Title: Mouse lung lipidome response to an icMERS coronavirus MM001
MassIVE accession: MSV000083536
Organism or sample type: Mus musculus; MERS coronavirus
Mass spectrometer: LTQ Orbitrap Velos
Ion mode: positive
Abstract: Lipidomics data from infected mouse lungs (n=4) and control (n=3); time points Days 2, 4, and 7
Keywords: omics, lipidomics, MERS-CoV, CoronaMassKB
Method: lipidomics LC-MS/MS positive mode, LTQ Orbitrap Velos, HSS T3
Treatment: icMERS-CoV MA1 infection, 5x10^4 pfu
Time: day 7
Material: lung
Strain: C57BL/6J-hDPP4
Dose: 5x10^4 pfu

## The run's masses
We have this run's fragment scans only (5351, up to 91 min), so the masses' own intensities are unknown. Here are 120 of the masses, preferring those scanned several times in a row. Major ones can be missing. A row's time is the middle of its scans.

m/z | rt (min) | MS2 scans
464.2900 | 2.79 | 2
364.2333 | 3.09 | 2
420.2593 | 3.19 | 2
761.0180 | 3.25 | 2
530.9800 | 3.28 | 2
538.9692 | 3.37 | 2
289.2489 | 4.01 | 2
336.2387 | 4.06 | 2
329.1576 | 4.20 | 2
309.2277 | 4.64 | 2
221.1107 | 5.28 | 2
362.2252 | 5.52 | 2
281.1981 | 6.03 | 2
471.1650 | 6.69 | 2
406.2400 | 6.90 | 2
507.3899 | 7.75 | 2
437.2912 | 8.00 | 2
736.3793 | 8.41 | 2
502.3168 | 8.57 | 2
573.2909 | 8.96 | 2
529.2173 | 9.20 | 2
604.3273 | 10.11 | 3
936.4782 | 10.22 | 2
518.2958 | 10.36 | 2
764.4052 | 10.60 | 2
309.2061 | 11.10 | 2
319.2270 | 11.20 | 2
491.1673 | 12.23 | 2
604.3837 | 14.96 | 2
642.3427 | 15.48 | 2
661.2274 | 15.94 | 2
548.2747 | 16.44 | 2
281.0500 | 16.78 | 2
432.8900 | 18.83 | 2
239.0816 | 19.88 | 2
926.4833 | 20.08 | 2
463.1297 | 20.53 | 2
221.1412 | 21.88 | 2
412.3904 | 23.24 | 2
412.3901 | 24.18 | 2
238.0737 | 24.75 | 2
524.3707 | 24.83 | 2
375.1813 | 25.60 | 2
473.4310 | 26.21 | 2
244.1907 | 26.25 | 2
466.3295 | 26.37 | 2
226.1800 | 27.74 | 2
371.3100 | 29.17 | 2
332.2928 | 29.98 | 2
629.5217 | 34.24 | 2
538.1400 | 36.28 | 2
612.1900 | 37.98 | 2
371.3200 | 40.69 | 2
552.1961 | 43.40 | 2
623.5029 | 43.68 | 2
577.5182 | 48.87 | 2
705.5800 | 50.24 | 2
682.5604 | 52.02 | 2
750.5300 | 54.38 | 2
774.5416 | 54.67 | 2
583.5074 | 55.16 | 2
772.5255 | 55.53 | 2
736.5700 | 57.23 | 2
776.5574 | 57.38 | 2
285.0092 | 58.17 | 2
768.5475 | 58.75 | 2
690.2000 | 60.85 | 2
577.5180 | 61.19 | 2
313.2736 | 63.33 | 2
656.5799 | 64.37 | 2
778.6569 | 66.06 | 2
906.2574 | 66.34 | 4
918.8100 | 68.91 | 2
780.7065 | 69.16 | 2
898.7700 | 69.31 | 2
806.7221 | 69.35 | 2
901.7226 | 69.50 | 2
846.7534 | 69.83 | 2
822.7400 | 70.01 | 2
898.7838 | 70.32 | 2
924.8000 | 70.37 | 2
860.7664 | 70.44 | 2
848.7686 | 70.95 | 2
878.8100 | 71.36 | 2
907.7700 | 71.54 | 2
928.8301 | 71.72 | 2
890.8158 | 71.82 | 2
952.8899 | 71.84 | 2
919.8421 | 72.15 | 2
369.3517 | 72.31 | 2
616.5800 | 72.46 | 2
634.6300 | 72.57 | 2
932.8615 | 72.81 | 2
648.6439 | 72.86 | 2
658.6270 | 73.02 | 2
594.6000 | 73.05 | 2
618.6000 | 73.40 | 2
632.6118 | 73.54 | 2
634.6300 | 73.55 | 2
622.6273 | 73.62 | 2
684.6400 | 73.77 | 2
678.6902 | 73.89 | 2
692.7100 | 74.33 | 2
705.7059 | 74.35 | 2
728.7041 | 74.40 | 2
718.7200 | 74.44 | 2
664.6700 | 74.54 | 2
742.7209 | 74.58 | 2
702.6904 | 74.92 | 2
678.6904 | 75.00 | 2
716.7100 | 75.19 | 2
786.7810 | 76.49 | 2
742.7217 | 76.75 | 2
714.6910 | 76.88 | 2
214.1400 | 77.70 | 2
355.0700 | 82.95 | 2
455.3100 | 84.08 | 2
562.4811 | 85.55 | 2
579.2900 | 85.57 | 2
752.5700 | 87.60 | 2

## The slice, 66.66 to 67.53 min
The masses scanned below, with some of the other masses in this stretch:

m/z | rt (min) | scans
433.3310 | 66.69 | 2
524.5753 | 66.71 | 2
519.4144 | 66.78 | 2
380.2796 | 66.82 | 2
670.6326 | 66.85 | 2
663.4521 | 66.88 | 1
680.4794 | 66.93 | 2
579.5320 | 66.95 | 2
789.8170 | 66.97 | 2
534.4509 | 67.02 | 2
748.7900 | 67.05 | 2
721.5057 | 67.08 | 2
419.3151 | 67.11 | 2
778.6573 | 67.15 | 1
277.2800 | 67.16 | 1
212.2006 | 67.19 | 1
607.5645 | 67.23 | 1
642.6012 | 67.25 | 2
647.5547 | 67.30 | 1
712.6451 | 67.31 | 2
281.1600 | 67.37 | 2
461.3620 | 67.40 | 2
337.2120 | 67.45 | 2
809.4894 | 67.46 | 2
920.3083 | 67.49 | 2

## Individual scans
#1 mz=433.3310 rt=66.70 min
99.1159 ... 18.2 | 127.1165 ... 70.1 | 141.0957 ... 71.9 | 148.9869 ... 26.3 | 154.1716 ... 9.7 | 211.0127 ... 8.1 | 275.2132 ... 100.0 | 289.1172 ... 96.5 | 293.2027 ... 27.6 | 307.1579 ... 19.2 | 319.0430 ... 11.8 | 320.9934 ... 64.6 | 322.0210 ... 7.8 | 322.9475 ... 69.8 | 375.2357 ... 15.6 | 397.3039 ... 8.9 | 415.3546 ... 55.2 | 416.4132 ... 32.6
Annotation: Tentative composition C27H45O4+. Some main peaks are unassigned, so the spectrum may be mixed.

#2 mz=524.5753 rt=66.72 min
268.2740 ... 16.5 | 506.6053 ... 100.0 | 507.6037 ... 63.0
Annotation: Tentative composition C35H74NO+.

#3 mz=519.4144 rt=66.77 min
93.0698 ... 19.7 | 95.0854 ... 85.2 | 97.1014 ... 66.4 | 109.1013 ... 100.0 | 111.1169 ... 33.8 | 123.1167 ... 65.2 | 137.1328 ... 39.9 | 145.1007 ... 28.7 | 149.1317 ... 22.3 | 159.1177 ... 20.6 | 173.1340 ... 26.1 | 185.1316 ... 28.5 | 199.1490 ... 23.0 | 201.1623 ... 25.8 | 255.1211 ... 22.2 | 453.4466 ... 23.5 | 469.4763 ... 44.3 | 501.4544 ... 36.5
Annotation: Formula candidates: C31H55N2O4+, score 0.43. Fragments with one fitting formula: 159.1177 C12H15+, 145.1007 C11H13+, 137.1328 C10H17+, 123.1167 C9H15+, 111.1169 C8H15+, 109.1013 C8H13+, 97.1014 C7H13+, 95.0854 C7H11+, 93.0698 C7H9+.

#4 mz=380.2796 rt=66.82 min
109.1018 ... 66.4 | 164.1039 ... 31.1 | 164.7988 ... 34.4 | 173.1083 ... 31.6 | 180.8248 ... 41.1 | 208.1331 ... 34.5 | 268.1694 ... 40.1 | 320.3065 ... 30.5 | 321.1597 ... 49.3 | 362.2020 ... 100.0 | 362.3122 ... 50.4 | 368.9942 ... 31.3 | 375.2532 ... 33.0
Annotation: Tentative composition C22H38NO4+.

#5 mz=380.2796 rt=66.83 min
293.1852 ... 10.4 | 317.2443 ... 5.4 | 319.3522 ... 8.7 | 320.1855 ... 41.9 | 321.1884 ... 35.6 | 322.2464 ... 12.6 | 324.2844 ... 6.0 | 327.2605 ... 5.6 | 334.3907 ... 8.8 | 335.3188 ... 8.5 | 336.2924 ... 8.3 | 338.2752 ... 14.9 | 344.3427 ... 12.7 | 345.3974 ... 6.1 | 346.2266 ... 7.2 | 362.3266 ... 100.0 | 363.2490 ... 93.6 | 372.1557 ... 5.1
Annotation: Tentative composition C22H38NO4+. Some main peaks are unassigned, so the spectrum may be mixed.

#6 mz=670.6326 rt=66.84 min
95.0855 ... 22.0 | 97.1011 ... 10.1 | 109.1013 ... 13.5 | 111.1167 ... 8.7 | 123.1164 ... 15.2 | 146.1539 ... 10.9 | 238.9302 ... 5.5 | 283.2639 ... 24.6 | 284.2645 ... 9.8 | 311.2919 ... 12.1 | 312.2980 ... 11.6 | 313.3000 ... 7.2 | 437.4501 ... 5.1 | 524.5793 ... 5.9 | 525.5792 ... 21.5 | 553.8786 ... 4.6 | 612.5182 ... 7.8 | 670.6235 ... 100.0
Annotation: Fragments with one fitting formula: 146.1539 C8H20NO+, 123.1164 C9H15+, 111.1167 C8H15+, 109.1013 C8H13+, 97.1011 C7H13+, 95.0855 C7H11+.

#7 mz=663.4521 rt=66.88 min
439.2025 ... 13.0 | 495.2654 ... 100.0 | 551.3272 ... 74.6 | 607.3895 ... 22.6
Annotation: [M+H]+ of C42H63O4P, probably Tris(2,4-di-tert-butylphenyl)phosphate, CC(C)(C)c1ccc(OP(=O)(Oc2ccc(C(C)(C)C)cc2C(C)(C)C)Oc2ccc(C(C)(C)C)cc2C(C)(C)C)c(C(C)(C)C)c1. (p = 0.80). Class: Organic phosphoric acids and derivatives.
Chance of each structure for C42H63O4P [M+H]+: Tris(2,4-di-tert-butylphenyl)phosphate, CC(C)(C)c1ccc(OP(=O)(Oc2ccc(C(C)(C)C)cc2C(C)(C)C)Oc2ccc(C(C)(C)C)cc2C(C)(C)C)c(C(C)(C)C)c1 0.80; tris(3,5-ditert-butylphenyl) phosphate, CC(C)(C)c1cc(OP(=O)(Oc2cc(C(C)(C)C)cc(C(C)(C)C)c2)Oc2cc(C(C)(C)C)cc(C(C)(C)C)c2)cc(C(C)(C)C)c1 0.04; not listed 0.16
Peak formulas, by exact mass: 607.3895 = C38H56O4P+; 551.3272 = C34H48O4P+; 495.2654 = C30H40O4P+; 439.2025 = C26H32O4P+

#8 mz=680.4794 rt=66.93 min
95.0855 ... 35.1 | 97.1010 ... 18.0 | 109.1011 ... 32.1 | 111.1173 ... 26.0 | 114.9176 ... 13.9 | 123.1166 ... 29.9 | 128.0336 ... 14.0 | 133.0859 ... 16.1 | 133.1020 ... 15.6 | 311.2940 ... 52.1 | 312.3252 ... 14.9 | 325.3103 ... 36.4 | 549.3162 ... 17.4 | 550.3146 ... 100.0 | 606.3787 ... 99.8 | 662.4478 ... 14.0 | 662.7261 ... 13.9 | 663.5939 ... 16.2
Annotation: Tentative composition C42H67NO4P+. Another ion of the same compound would help confirm this.

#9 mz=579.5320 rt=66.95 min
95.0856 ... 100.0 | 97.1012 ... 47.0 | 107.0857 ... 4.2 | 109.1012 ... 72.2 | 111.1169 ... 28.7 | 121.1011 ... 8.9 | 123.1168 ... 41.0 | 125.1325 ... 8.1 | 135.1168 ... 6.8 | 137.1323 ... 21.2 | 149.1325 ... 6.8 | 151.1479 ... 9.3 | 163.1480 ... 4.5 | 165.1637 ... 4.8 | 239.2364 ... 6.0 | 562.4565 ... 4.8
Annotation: Tentative composition C37H71O4+.
Peak formulas, by exact mass: 239.2364 = C16H31O+; 165.1637 = C12H21+; 163.1480 = C12H19+; 151.1479 = C11H19+; 149.1325 = C11H17+; 137.1323 = C10H17+; 135.1168 = C10H15+; 125.1325 = C9H17+; 123.1168 = C9H15+; 121.1011 = C9H13+; 111.1169 = C8H15+; 109.1012 = C8H13+; 107.0857 = C8H11+; 97.1012 = C7H13+; 95.0856 = C7H11+

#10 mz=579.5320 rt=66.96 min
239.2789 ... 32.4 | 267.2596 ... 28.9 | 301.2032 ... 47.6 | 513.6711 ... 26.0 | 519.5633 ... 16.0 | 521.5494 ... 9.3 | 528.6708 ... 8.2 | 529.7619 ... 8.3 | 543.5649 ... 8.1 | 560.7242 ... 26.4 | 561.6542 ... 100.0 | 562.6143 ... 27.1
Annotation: Ion formula C37H71O4+; adduct and structure open. This scan alone may not settle the call.

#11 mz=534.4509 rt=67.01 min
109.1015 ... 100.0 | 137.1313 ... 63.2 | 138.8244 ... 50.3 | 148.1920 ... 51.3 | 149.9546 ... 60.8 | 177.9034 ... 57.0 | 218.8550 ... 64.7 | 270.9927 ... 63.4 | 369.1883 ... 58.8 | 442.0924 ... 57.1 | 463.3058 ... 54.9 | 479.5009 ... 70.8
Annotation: Tentative composition C33H60NO4+.

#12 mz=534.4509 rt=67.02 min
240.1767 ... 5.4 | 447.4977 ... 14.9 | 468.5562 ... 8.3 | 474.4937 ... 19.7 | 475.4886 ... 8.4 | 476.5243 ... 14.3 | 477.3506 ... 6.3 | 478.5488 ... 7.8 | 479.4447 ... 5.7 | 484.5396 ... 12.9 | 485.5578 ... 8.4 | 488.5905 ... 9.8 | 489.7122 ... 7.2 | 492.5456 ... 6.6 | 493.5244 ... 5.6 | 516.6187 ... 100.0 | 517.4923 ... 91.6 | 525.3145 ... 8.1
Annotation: Tentative composition C33H60NO4+. This scan alone may not settle the call.

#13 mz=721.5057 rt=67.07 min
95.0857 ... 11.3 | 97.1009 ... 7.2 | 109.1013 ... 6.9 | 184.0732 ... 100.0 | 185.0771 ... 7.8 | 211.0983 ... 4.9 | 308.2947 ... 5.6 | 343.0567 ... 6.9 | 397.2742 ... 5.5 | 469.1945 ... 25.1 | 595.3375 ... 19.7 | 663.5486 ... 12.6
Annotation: Fragments with one fitting formula: 109.1013 C8H13+, 97.1009 C7H13+, 95.0857 C7H11+.

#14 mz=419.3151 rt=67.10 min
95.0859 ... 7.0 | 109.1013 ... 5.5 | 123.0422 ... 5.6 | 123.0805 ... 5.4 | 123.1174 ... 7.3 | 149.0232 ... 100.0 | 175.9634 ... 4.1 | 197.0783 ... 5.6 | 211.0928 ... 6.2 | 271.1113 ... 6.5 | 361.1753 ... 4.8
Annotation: [M+H]+ of C26H42O4; a weak lead is Diisononyl phthalate, CC(C)CCCCCCOC(=O)c1ccccc1C(=O)OCCCCCCC(C)C or something close to it. (p = 0.60).
Peak formulas, by exact mass: 149.0232 = C8H5O3+; 123.1174 = C9H15+; 123.0805 = C8H11O+; 109.1013 = C8H13+; 95.0859 = C7H11+

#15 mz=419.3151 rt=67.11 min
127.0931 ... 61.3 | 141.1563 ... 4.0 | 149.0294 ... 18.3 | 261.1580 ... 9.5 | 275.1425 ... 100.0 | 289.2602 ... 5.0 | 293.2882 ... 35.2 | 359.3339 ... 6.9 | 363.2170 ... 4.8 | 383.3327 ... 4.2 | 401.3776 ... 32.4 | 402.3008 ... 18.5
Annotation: Tentative composition C26H43O4+. Some main peaks are unassigned, so the spectrum may be mixed.

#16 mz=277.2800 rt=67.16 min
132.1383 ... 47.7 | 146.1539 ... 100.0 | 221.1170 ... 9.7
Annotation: Unassigned.

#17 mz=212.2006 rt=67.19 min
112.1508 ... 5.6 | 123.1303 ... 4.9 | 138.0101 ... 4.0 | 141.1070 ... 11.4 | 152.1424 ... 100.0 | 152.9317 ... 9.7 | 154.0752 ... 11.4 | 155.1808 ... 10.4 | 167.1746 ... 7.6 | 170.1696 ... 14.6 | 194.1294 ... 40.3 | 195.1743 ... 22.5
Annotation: C13H26NO+; most likely C13H25NO as [M+H]+. No structure assigned. (p = 0.84).
Peak formulas, by exact mass: 195.1743 = C13H23O+; 152.1424 = C10H18N+

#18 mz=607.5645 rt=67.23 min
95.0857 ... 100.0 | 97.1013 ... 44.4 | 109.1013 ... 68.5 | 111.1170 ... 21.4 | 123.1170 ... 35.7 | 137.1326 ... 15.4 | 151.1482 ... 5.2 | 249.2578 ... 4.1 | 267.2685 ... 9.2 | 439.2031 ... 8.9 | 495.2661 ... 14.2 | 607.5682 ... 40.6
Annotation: Ion formula C39H75O4+; adduct and structure open. (p = 1.00). Class: Glycerolipids.
Peak formulas, by exact mass: 607.5682 = C39H75O4+ (precursor); 267.2685 = C18H35O+; 249.2578 = C18H33+; 151.1482 = C11H19+; 137.1326 = C10H17+; 123.1170 = C9H15+; 111.1170 = C8H15+; 109.1013 = C8H13+; 97.1013 = C7H13+; 95.0857 = C7H11+

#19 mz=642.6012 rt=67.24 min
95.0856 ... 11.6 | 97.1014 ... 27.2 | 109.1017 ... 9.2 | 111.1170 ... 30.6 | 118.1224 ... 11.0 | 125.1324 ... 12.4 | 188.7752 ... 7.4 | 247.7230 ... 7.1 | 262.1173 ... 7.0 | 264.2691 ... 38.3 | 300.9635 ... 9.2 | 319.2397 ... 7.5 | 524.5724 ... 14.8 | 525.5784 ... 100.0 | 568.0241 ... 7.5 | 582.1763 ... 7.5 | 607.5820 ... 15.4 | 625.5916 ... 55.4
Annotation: Tentative composition C39H80NO5+.

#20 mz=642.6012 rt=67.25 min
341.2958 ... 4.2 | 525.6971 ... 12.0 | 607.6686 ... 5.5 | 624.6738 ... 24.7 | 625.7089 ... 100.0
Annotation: Tentative composition C39H80NO5+. Some main peaks are unassigned, so the spectrum may be mixed.

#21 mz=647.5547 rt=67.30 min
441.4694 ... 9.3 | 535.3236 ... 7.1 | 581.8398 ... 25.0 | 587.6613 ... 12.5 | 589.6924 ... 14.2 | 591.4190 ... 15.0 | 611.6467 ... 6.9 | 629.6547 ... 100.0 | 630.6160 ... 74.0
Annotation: Tentative composition C39H76NaO5+. Another ion of the same compound would help confirm this.

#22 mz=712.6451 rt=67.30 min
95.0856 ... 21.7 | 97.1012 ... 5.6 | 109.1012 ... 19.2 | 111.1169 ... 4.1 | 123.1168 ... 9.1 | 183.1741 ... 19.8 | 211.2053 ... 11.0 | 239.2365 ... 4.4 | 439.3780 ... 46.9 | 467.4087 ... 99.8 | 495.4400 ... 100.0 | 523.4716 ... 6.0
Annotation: triacylglycerol; TG 40:0; C43H82O6; [M+NH4]+.
Peak formulas, by exact mass: 523.4716 = C33H63O4+; 495.4400 = C31H59O4+; 467.4087 = C29H55O4+; 439.3780 = C27H51O4+; 239.2365 = C16H31O+; 211.2053 = C14H27O+; 183.1741 = C12H23O+; 123.1168 = C9H15+; 111.1169 = C8H15+; 109.1012 = C8H13+; 97.1012 = C7H13+; 95.0856 = C7H11+

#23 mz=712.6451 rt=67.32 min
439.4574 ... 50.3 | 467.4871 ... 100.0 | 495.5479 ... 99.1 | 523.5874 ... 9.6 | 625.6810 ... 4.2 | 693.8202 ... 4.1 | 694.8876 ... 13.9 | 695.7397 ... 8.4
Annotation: Ion formula C43H86NO6+; adduct and structure open. This scan alone may not settle the call.

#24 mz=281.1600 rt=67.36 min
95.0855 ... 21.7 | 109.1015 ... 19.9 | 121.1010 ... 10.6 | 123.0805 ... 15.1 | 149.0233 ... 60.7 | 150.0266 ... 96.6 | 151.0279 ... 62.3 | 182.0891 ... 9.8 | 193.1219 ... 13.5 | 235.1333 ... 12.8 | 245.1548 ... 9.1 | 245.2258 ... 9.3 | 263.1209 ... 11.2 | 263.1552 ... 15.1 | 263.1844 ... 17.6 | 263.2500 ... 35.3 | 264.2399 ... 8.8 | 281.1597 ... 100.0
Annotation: Unassigned.

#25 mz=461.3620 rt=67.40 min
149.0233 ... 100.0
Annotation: Tentative composition C29H49O4+. (p = 0.84). Class: Benzene and substituted derivatives.
Chance of each structure for C29H48O4 [M+H]+: 1-O-decyl 2-O-undecyl benzene-1,2-dicarboxylate, CCCCCCCCCCCOC(=O)c1ccccc1C(=O)OCCCCCCCCCC 0.11; 1-O-decyl 2-O-(9-methyldecyl) benzene-1,2-dicarboxylate, CCCCCCCCCCOC(=O)c1ccccc1C(=O)OCCCCCCCCC(C)C 0.05; not listed 0.84
Peak formulas, by exact mass: 149.0233 = C8H5O3+

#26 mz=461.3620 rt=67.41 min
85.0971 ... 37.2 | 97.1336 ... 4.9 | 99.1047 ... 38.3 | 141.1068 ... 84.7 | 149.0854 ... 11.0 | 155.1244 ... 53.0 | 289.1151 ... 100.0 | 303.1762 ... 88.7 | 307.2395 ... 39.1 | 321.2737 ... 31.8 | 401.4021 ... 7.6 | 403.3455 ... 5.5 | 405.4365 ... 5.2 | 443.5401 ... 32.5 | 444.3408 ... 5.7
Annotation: Tentative composition C29H49O4+. This scan alone may not settle the call. Some main peaks are unassigned, so the spectrum may be mixed.

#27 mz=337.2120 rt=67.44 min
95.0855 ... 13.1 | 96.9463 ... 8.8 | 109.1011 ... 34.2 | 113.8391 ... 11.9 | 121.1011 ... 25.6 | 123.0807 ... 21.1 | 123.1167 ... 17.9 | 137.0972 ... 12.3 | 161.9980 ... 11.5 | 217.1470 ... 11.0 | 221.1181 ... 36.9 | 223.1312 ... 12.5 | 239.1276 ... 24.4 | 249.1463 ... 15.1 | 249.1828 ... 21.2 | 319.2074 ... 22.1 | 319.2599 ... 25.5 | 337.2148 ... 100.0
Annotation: Formula candidates: C18H29N2O4+, score 0.16. Fragments with one fitting formula: 123.1167 C9H15+, 123.0807 C8H11O+, 121.1011 C9H13+, 109.1011 C8H13+, 95.0855 C7H11+.

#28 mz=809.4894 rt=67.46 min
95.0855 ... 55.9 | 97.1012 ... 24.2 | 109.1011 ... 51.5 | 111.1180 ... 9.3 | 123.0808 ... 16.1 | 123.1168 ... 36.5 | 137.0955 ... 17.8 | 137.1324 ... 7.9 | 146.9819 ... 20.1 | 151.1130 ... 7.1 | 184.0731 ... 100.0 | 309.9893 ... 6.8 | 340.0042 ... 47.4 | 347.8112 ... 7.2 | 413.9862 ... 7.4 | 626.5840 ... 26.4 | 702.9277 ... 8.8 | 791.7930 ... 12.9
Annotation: Fragments with one fitting formula: 137.1324 C10H17+, 123.1168 C9H15+, 123.0808 C8H11O+, 109.1011 C8H13+, 97.1012 C7H13+, 95.0855 C7H11+.

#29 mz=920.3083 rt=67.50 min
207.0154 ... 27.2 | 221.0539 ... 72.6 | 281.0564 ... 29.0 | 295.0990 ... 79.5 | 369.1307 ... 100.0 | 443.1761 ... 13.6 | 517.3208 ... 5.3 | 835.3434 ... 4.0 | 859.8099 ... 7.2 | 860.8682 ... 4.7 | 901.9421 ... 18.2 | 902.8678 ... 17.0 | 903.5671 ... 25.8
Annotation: Reads as siloxane background ion. This scan alone may not settle the call. (p = 0.93)

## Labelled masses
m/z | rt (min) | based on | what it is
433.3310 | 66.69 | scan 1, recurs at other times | tentatively C27H45O4+ (the spectrum may be mixed) (perhaps background, or a peak's tail)
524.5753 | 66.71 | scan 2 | tentatively C35H74NO+
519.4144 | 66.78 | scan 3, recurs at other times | no label (perhaps background, or a peak's tail)
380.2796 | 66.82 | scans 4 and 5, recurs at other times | tentatively C22H38NO4+ (perhaps background, or a peak's tail)
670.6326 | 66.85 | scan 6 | no label
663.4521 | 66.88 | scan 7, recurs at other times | likely Tris(2,4-di-tert-butylphenyl)phosphate, C42H63O4P [M+H]+, usually a lab contaminant (perhaps background, or a peak's tail)
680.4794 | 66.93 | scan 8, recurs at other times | tentatively C42H67NO4P+ (perhaps background, or a peak's tail)
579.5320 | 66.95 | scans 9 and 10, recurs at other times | tentatively C37H71O4+ (perhaps background, or a peak's tail)
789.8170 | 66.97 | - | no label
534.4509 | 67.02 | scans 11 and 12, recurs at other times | tentatively C33H60NO4+ (perhaps background, or a peak's tail)
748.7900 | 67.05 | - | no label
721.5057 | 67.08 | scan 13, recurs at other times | no label (perhaps background, or a peak's tail)
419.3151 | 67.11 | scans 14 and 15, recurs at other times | tentatively Diisononyl phthalate or an isomer, C26H42O4 [M+H]+, usually a lab contaminant (perhaps background, or a peak's tail)
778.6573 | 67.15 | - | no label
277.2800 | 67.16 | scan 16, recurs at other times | no label (perhaps background, or a peak's tail)
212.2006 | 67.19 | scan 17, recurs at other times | probably C13H25NO [M+H]+ (perhaps background, or a peak's tail)
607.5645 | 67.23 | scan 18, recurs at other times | C39H75O4+ (perhaps background, or a peak's tail)
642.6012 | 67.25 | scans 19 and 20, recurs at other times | tentatively C39H80NO5+ (perhaps background, or a peak's tail)
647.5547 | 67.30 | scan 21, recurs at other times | tentatively C39H76NaO5+ (perhaps background, or a peak's tail)
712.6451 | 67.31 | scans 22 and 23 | TG 40:0, C43H82O6 [M+NH4]+
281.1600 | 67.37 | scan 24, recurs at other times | no label (perhaps background, or a peak's tail)
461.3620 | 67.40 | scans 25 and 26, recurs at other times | tentatively C29H49O4+ (perhaps background, or a peak's tail)
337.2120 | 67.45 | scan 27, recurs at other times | no label (perhaps background, or a peak's tail)
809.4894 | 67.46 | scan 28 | no label
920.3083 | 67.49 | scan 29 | probably a siloxane background ion